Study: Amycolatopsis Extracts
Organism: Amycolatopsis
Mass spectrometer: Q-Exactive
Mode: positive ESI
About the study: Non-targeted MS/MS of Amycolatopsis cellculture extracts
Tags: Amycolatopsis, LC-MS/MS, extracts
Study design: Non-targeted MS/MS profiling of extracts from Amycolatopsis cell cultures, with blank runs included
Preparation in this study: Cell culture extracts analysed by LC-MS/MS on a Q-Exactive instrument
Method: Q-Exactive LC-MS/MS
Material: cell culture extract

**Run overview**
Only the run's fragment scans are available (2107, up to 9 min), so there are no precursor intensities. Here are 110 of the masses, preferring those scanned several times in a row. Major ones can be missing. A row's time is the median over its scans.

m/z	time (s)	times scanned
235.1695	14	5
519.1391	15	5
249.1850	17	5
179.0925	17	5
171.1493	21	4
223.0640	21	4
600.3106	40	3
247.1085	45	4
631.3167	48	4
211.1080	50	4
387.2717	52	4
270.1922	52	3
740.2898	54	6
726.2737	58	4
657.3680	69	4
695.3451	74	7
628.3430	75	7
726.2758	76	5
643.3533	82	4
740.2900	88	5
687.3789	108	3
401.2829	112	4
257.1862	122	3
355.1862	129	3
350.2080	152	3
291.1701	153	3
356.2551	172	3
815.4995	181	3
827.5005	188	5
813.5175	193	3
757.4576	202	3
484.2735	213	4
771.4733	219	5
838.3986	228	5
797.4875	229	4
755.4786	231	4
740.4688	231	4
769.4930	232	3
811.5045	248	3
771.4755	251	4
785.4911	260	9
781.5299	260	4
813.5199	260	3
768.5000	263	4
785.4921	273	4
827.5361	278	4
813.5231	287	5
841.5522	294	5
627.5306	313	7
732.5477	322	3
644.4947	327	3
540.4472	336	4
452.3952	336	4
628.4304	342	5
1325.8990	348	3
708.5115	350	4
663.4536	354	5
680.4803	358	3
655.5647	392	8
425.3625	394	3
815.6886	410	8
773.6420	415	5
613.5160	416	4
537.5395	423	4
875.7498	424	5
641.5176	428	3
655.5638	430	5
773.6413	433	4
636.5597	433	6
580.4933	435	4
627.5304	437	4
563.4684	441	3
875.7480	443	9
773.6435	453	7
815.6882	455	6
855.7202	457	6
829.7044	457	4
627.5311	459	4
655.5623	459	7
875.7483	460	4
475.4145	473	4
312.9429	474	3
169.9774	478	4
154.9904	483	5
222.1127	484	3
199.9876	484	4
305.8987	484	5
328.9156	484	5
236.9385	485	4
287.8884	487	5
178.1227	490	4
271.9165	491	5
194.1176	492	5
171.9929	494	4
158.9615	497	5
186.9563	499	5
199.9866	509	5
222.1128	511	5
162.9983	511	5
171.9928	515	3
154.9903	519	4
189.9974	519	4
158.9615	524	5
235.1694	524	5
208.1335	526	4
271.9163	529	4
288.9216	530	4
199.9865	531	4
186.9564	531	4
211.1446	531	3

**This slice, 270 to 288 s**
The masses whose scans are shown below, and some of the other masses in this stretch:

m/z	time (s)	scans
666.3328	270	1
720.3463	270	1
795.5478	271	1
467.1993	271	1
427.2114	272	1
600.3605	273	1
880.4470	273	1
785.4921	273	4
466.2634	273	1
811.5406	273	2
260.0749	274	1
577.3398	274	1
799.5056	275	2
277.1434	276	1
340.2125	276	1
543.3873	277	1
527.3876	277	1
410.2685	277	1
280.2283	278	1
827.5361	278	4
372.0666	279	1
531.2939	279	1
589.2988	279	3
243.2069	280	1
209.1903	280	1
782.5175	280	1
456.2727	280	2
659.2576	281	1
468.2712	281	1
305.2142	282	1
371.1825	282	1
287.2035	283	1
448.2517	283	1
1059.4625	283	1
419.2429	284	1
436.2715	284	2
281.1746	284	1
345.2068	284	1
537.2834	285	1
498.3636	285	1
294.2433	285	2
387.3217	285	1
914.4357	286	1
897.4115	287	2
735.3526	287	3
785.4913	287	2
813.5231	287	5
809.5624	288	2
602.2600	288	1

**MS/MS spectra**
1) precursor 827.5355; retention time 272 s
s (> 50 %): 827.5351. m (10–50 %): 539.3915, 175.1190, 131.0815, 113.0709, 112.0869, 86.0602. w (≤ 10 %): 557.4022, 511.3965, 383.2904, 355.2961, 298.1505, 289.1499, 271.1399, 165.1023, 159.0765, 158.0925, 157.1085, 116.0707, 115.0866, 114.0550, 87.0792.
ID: C38H71N10O10+; most likely C38H70N10O10 as [M+H]+. No structure assigned. (p = 0.91).
Annotated peaks:
  86.0602 C4H8NO+
  112.0869 C5H10N3+
  113.0709 C5H9N2O+
  114.0550 C5H8NO2+
  115.0866 C5H11N2O+
  116.0707 C5H10NO2+
  131.0815 C5H11N2O2+
  157.1085 C6H13N4O+
  158.0925 C6H12N3O2+
  159.0765 C6H11N2O3+
  165.1023 C9H13N2O+
  175.1190 C6H15N4O2+
  355.2961 C20H39N2O3+
  827.5351 C38H71N10O10+ precursor

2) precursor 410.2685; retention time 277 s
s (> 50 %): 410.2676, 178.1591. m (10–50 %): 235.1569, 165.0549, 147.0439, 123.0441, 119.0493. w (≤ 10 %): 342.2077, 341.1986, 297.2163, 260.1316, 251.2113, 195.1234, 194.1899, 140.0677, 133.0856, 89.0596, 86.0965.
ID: Neutral losses: C5H8 to 342.2077. Ranked ion formulas (unconfirmed): C26H36NO3+ 0.65. Top candidate: [M+H]+ of C26H35NO3. If C26H36NO3+: fragment formulas: 342.2077 C21H28NO3+, 194.1899 C13H24N+, 178.1591 C12H20N+, 165.0549 C9H9O3+, 147.0439 C9H7O2+, 123.0441 C7H7O2+, 119.0493 C8H7O+, 86.0965 C5H12N+.

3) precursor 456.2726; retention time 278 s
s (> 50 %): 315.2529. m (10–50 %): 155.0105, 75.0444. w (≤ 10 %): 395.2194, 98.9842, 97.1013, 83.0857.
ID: Ion formula C20H43NO8P+; adduct and structure open. (p = 1.00).
Annotated peaks:
  75.0444 C3H7O2+
  83.0857 C6H11+
  97.1013 C7H13+
  98.9842 H4O4P+
  155.0105 C3H8O5P+
  315.2529 C18H35O4+
  395.2194 C18H36O7P+ (loss of C2H7NO)

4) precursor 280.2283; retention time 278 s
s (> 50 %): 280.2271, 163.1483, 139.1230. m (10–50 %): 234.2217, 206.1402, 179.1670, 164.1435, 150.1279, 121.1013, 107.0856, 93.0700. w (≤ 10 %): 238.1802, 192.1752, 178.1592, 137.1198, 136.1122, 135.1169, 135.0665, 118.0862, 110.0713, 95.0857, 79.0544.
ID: Ion formula C17H30NO2+; adduct and structure open. (p = 1.00).
Annotated peaks:
  79.0544 C6H7+
  93.0700 C7H9+
  95.0857 C7H11+
  107.0856 C8H11+
  118.0862 C5H12NO2+
  121.1013 C9H13+
  135.1169 C10H15+
  136.1122 C9H14N+
  150.1279 C10H16N+
  163.1483 C12H19+
  164.1435 C11H18N+
  178.1592 C12H20N+
  192.1752 C13H22N+ (loss of C4H8O2)
  234.2217 C16H28N+ (loss of CH2O2)
  238.1802 C14H24NO2+ (loss of C3H6)
  280.2271 C17H30NO2+ precursor

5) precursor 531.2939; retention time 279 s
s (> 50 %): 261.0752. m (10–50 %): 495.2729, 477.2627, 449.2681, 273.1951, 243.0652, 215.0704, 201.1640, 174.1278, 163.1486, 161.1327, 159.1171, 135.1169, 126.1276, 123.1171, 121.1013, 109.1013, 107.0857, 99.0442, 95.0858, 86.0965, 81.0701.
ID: Neutral losses: 2 H2O to 495.2729, 3 H2O to 477.2627. Fragments with one fitting formula: 174.1278 C12H16N+, 163.1486 C12H19+, 161.1327 C12H17+, 159.1171 C12H15+, 135.1169 C10H15+, 126.1276 C8H16N+, 123.1171 C9H15+, 121.1013 C9H13+, 109.1013 C8H13+, 107.0857 C8H11+, 95.0858 C7H11+, 86.0965 C5H12N+, 81.0701 C6H9+. Often a marker: 86.0965 (leucine or isoleucine immonium); isomers are possible.

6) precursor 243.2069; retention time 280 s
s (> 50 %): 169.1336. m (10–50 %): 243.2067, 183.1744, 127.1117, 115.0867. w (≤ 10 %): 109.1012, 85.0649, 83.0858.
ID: Best ion formula, uncertain: C13H27N2O2+. (p = 0.64).
Annotated peaks:
  83.0858 C6H11+
  85.0649 C5H9O+
  109.1012 C8H13+
  115.0867 C5H11N2O+
  127.1117 C8H15O+
  169.1336 C9H17N2O+ (loss of C4H10O)
  183.1744 C12H23O+ (loss of CH4N2O)
  243.2067 C13H27N2O2+ precursor

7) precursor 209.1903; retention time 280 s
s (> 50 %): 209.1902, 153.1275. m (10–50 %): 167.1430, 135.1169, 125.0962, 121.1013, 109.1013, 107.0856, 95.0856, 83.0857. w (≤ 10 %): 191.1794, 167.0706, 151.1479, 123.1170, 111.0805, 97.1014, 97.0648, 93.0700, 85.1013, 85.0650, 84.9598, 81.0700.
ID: Ion formula C14H25O+; adduct and structure open. (p = 1.00).
Annotated peaks:
  81.0700 C6H9+
  83.0857 C6H11+
  85.0650 C5H9O+
  85.1013 C6H13+
  93.0700 C7H9+
  95.0856 C7H11+
  97.0648 C6H9O+
  97.1014 C7H13+
  107.0856 C8H11+
  109.1013 C8H13+
  111.0805 C7H11O+ (loss of C7H14)
  121.1013 C9H13+ (loss of C5H12O)
  123.1170 C9H15+ (loss of C5H10O)
  125.0962 C8H13O+ (loss of C6H12)
  135.1169 C10H15+ (loss of C4H10O)
  151.1479 C11H19+ (loss of C3H6O)
  153.1275 C10H17O+ (loss of C4H8)
  167.1430 C11H19O+ (loss of C3H6)
  191.1794 C14H23+ (loss of H2O)
  209.1902 C14H25O+ precursor

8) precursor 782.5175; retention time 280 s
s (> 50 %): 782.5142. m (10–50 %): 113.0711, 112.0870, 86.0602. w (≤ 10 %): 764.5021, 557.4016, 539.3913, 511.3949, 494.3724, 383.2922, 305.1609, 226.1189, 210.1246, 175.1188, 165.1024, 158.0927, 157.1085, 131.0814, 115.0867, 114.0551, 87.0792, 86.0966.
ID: Fragments with one fitting formula: 131.0814 C5H11N2O2+, 115.0867 C5H11N2O+, 114.0551 C5H8NO2+, 113.0711 C5H9N2O+, 86.0966 C5H12N+, 86.0602 C4H8NO+.

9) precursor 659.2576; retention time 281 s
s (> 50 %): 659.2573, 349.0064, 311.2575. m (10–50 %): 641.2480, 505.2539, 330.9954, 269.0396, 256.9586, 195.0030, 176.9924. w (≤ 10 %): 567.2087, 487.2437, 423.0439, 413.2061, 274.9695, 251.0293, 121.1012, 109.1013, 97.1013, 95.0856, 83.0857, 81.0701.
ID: Neutral losses: H2O to 641.2480. Fragments with one fitting formula: 121.1012 C9H13+, 109.1013 C8H13+, 97.1013 C7H13+, 95.0856 C7H11+, 83.0857 C6H11+, 81.0701 C6H9+.

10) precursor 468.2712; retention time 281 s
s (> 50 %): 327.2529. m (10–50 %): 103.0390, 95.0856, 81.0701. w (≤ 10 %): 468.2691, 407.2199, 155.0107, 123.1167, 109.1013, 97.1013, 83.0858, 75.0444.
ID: Ion formula C21H43NO8P+; adduct and structure open. (p = 1.00). Likely class: Glycerophospholipids.
Annotated peaks:
  75.0444 C3H7O2+
  81.0701 C6H9+
  83.0858 C6H11+
  95.0856 C7H11+
  97.1013 C7H13+
  103.0390 C4H7O3+
  109.1013 C8H13+
  123.1167 C9H15+
  155.0107 C3H8O5P+
  327.2529 C19H35O4+
  407.2199 C19H36O7P+ (loss of C2H7NO)
  468.2691 C21H43NO8P+ precursor

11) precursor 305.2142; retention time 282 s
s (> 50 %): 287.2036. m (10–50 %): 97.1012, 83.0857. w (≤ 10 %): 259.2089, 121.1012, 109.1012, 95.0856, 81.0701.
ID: C16H33O3S+; most likely C16H32O3S as [M+H]+. No structure assigned. (p = 0.94).
Annotated peaks:
  81.0701 C6H9+
  83.0857 C6H11+
  95.0856 C7H11+
  97.1012 C7H13+
  109.1012 C8H13+
  121.1012 C9H13+
  259.2089 C15H31OS+ (loss of CH2O2)
  287.2036 C16H31O2S+ (loss of H2O)

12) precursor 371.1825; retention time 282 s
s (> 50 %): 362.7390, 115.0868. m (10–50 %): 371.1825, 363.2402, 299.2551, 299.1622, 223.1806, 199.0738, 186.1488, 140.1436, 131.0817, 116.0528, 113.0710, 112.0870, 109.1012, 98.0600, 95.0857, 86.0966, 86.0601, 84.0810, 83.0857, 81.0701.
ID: Fragments with one fitting formula: 140.1436 C9H18N+, 131.0817 C5H11N2O2+, 115.0868 C5H11N2O+, 113.0710 C5H9N2O+, 109.1012 C8H13+, 95.0857 C7H11+, 86.0966 C5H12N+, 86.0601 C4H8NO+, 84.0810 C5H10N+, 83.0857 C6H11+, 81.0701 C6H9+. Often a marker: 86.0966 (leucine or isoleucine immonium), 84.0810 (lysine or pipecolate immonium); isomers are possible.

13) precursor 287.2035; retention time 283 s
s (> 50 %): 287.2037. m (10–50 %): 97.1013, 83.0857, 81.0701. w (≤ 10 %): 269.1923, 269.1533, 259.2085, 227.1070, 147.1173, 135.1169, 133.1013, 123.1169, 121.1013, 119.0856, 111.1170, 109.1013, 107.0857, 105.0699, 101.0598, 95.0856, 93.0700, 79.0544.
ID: Elutes with scan 11, and the two masses fit one molecule, C16H32O3S, as [M+H]+ there and [M+H-H2O]+ here. Going by this scan only: Neutral losses: H2O to 269.1923, CO to 259.2085. Ranked ion formulas (unconfirmed): C16H31O2S+ 0.88. If C16H31O2S+: peaks explained: 269.1923 C16H29OS+, 259.2085 C15H31OS+, 147.1173 C11H15+, 135.1169 C10H15+, 133.1013 C10H13+, 123.1169 C9H15+, 121.1013 C9H13+, 119.0856 C9H11+, 111.1170 C8H15+, 109.1013 C8H13+, 107.0857 C8H11+, 105.0699 C8H9+, 101.0598 C5H9O2+, 97.1013 C7H13+, 95.0856 C7H11+, 93.0700 C7H9+, 83.0857 C6H11+, 81.0701 C6H9+, 79.0544 C6H7+.

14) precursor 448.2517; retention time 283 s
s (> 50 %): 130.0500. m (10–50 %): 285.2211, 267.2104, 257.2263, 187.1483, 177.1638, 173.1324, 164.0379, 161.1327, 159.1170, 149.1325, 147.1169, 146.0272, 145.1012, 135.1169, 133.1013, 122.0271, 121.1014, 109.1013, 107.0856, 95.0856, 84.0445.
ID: Best ion formula, uncertain: C25H38NO4S+. (p = 0.73).
Annotated peaks:
  84.0445 C4H6NO+
  95.0856 C7H11+
  107.0856 C8H11+
  109.1013 C8H13+
  121.1014 C9H13+
  122.0271 C3H8NO2S+
  130.0500 C5H8NO3+
  133.1013 C10H13+
  135.1169 C10H15+
  145.1012 C11H13+
  146.0272 C5H8NO2S+
  147.1169 C11H15+
  149.1325 C11H17+
  159.1170 C12H15+
  161.1327 C12H17+
  164.0379 C5H10NO3S+
  173.1324 C13H17+
  177.1638 C13H21+
  187.1483 C14H19+
  257.2263 C19H29+
  267.2104 C20H27+
  285.2211 C20H29O+

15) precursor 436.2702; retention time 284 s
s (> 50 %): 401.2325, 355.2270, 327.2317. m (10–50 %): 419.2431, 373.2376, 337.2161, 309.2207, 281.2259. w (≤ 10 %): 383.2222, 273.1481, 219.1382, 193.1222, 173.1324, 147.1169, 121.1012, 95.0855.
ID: [M+NH4]+ of C24H34O6; a weak lead is CC(C)C1=CC23CCC4C(C)(C(=O)O)CCCC4(C)C2CC1C(C(=O)O)C3C(=O)O or something close to it. (p = 0.51).
Annotated peaks:
  95.0855 C7H11+
  121.1012 C9H13+
  147.1169 C11H15+
  173.1324 C13H17+
  193.1222 C12H17O2+
  219.1382 C14H19O2+
  273.1481 C17H21O3+
  281.2259 C21H29+
  309.2207 C22H29O+
  327.2317 C22H31O2+
  337.2161 C23H29O2+
  355.2270 C23H31O3+
  373.2376 C23H33O4+ (loss of CH5NO2)
  383.2222 C24H31O4+ (loss of 2 H2O + NH3)
  401.2325 C24H33O5+ (loss of H2O + NH3)
  419.2431 C24H35O6+ (loss of NH3)
Structure candidates for C24H34O6 [M+NH4]+, most likely first:
  CC(C)C1=CC23CCC4C(C)(C(=O)O)CCCC4(C)C2CC1C(C(=O)O)C3C(=O)O: 0.36
  CC(C)C1=CC23CCC4C(C)(C(=O)O)CCCC4(C)C2CC1C(OC=O)C3C(=O)O: 0.06
  CC(C)C12C=C3C(CC4C(C)(C(=O)O)CCCC4(C)C3CC1)C(C(=O)O)C2C(=O)O: 0.04
  something else: 0.54

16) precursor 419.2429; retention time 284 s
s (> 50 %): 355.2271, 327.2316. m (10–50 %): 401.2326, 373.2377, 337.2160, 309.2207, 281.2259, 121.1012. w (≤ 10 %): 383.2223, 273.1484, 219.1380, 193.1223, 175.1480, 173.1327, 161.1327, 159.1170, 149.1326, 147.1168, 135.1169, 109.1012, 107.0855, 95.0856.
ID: Elutes with scan 15, and the two masses fit one molecule, C24H34O6, as [M+NH4]+ there and [M+H]+ here. So this ion is probably C24H35O6+.
Annotated peaks:
  95.0856 C7H11+
  107.0855 C8H11+
  109.1012 C8H13+
  121.1012 C9H13+
  135.1169 C10H15+
  147.1168 C11H15+
  149.1326 C11H17+
  159.1170 C12H15+
  161.1327 C12H17+
  173.1327 C13H17+
  175.1480 C13H19+
  193.1223 C12H17O2+
  219.1380 C14H19O2+
  273.1484 C17H21O3+
  281.2259 C21H29+
  309.2207 C22H29O+
  327.2316 C22H31O2+ (loss of C2H4O4)
  337.2160 C23H29O2+
  355.2271 C23H31O3+ (loss of CH2O2 + H2O)
  373.2377 C23H33O4+ (loss of CH2O2)
  383.2223 C24H31O4+ (loss of 2 H2O)
  401.2326 C24H33O5+ (loss of H2O)

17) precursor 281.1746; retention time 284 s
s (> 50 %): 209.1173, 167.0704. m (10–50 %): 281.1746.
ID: Ion formula C16H25O4+; adduct and structure open. (p = 0.99).
Annotated peaks:
  167.0704 C9H11O3+
  209.1173 C12H17O3+ (loss of C4H8O)
  281.1746 C16H25O4+ precursor

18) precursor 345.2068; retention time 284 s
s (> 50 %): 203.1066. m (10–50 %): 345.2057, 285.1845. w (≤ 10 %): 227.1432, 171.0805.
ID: C21H29O4+; most likely C21H28O4 as [M+H]+. No structure assigned. (p = 0.99).
Annotated peaks:
  171.0805 C12H11O+
  203.1066 C13H15O2+
  227.1432 C16H19O+
  285.1845 C19H25O2+ (loss of C2H4O2)
  345.2057 C21H29O4+ precursor
Structure candidates for C21H28O4 [M+H]+, most likely first:
  Methyl 15-hydroxy-7-oxodehydroabietate, COC(=O)C1(C)CCCC2(C)c3ccc(C(C)(C)O)cc3C(=O)CC12: 0.38
  COC(=O)C1(C)CCCC2(C)c3cc(OC)c(C(C)=O)cc3CCC12: 0.27
  COC(=O)C1(C)CCCC2(C)c3cc(O)c(C(C)C)cc3C(=O)CC12: 0.05
  something else: 0.30

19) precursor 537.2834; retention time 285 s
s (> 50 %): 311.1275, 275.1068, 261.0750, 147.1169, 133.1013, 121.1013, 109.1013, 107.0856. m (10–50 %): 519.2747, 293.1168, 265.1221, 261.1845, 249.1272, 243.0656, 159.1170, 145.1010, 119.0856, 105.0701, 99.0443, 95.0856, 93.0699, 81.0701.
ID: Neutral losses: H2O to 519.2747. Fragments with one fitting formula: 159.1170 C12H15+, 147.1169 C11H15+, 145.1010 C11H13+, 133.1013 C10H13+, 121.1013 C9H13+, 119.0856 C9H11+, 109.1013 C8H13+, 107.0856 C8H11+, 105.0701 C8H9+, 99.0443 C5H7O2+, 95.0856 C7H11+, 93.0699 C7H9+, 81.0701 C6H9+.

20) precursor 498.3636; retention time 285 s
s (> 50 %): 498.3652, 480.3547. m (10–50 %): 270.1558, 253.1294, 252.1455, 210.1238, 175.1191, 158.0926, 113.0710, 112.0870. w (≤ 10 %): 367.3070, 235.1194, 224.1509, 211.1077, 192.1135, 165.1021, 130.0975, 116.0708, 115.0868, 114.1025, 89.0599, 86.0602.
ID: Best ion formula, uncertain: C25H48N5O5+. (p = 0.60).
Annotated peaks:
  86.0602 C4H8NO+
  112.0870 C5H10N3+
  113.0710 C5H9N2O+
  114.1025 C5H12N3+
  115.0868 C5H11N2O+
  116.0708 C5H10NO2+
  130.0975 C5H12N3O+
  158.0926 C6H12N3O2+
  165.1021 C9H13N2O+
  175.1191 C6H15N4O2+
  192.1135 C10H14N3O+
  210.1238 C10H16N3O2+
  211.1077 C10H15N2O3+
  224.1509 C10H18N5O+
  235.1194 C11H15N4O2+
  252.1455 C11H18N5O2+
  253.1294 C11H17N4O3+
  270.1558 C11H20N5O3+
  367.3070 C20H39N4O2+
  480.3547 C25H46N5O4+ (loss of H2O)
  498.3652 C25H48N5O5+ precursor

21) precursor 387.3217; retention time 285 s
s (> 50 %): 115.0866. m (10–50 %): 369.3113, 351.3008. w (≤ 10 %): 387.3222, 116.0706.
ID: [M+H]+ of C21H42N2O4; a weak lead is 3-hydroxyhexadecanoyl ornithine, CCCCCCCCCCCCCC(O)CC(=O)NC(CCCN)C(=O)O or something close to it. (p = 0.62).
Annotated peaks:
  115.0866 C5H11N2O+
  116.0706 C5H10NO2+
  351.3008 C21H39N2O2+ (loss of 2 H2O)
  369.3113 C21H41N2O3+ (loss of H2O)
  387.3222 C21H43N2O4+ precursor

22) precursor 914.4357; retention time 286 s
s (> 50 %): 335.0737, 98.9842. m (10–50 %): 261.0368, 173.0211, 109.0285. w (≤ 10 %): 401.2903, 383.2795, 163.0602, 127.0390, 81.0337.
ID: Best ion formula, uncertain: C37H73NO22P+. (p = 0.58).
Annotated peaks:
  81.0337 C5H5O+
  98.9842 H4O4P+
  109.0285 C6H5O2+
  127.0390 C6H7O3+
  163.0602 C6H11O5+
  173.0211 C3H10O6P+
  261.0368 C6H14O9P+
  335.0737 C9H20O11P+
  383.2795 C22H39O5+
  401.2903 C22H41O6+
Structure candidates for C37H69O22P [M+NH4]+, most likely first:
  LPIM2(16:0/0:0), CCCCCCCCCCCCCCCC(=O)OCC(O)COP(=O)(O)OC1C(OC2OC(CO)C(O)C(O)C2O)C(O)C(O)C(O)C1OC1OC(CO)C(O)C(O)C1O: 0.19
  something else: 0.81

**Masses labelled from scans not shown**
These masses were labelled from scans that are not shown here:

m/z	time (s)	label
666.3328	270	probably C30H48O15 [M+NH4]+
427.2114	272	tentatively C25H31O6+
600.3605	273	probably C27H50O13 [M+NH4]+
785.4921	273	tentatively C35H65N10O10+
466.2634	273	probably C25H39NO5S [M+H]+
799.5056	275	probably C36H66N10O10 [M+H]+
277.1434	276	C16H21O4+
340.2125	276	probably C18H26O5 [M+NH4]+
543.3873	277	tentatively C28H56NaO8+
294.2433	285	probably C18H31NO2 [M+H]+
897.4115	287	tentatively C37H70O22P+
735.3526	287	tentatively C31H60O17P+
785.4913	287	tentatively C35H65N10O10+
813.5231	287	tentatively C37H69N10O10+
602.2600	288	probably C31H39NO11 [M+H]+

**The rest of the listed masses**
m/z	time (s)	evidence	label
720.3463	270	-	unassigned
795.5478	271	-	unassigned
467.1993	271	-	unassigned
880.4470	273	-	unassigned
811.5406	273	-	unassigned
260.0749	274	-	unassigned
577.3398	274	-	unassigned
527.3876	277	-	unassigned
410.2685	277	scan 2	unassigned
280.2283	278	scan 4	C17H30NO2+
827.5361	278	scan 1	probably C38H70N10O10 [M+H]+
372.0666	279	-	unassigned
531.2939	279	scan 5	unassigned
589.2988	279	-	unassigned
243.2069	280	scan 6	tentatively C13H27N2O2+
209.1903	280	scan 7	C14H25O+
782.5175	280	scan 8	unassigned
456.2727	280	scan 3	C20H43NO8P+
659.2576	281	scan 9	unassigned
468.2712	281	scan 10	C21H43NO8P+
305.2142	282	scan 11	probably C16H32O3S [M+H]+
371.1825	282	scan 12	unassigned
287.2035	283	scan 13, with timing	probably [M+H-H2O]+ of the molecule that gives 305.2142 (C16H32O3S)
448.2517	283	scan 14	tentatively C25H38NO4S+
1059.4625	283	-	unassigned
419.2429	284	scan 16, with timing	probably [M+H]+ of the molecule that gives 436.2715 (C24H34O6)
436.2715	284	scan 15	tentatively CC(C)C1=CC23CCC4C(C)(C(=O)O)CCCC4(C)C2CC1C(C(=O)O)C3C(=O)O or an isomer, C24H34O6 [M+NH4]+
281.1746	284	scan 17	C16H25O4+
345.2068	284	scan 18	probably C21H28O4 [M+H]+
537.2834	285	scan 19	unassigned
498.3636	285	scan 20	tentatively C25H48N5O5+
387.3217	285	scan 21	tentatively 3-hydroxyhexadecanoyl ornithine or an isomer, C21H42N2O4 [M+H]+
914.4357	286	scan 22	tentatively C37H73NO22P+
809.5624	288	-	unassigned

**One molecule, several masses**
- At 282 s, 2 masses probably come from one molecule, C16H32O3S: 305.2142 [M+H]+ and 287.2035 [M+H-H2O]+.
- At 284 s, 2 masses probably come from one molecule, tentatively CC(C)C1=CC23CCC4C(C)(C(=O)O)CCCC4(C)C2CC1C(C(=O)O)C3C(=O)O or an isomer (C24H34O6): 436.2715 [M+NH4]+ and 419.2429 [M+H]+.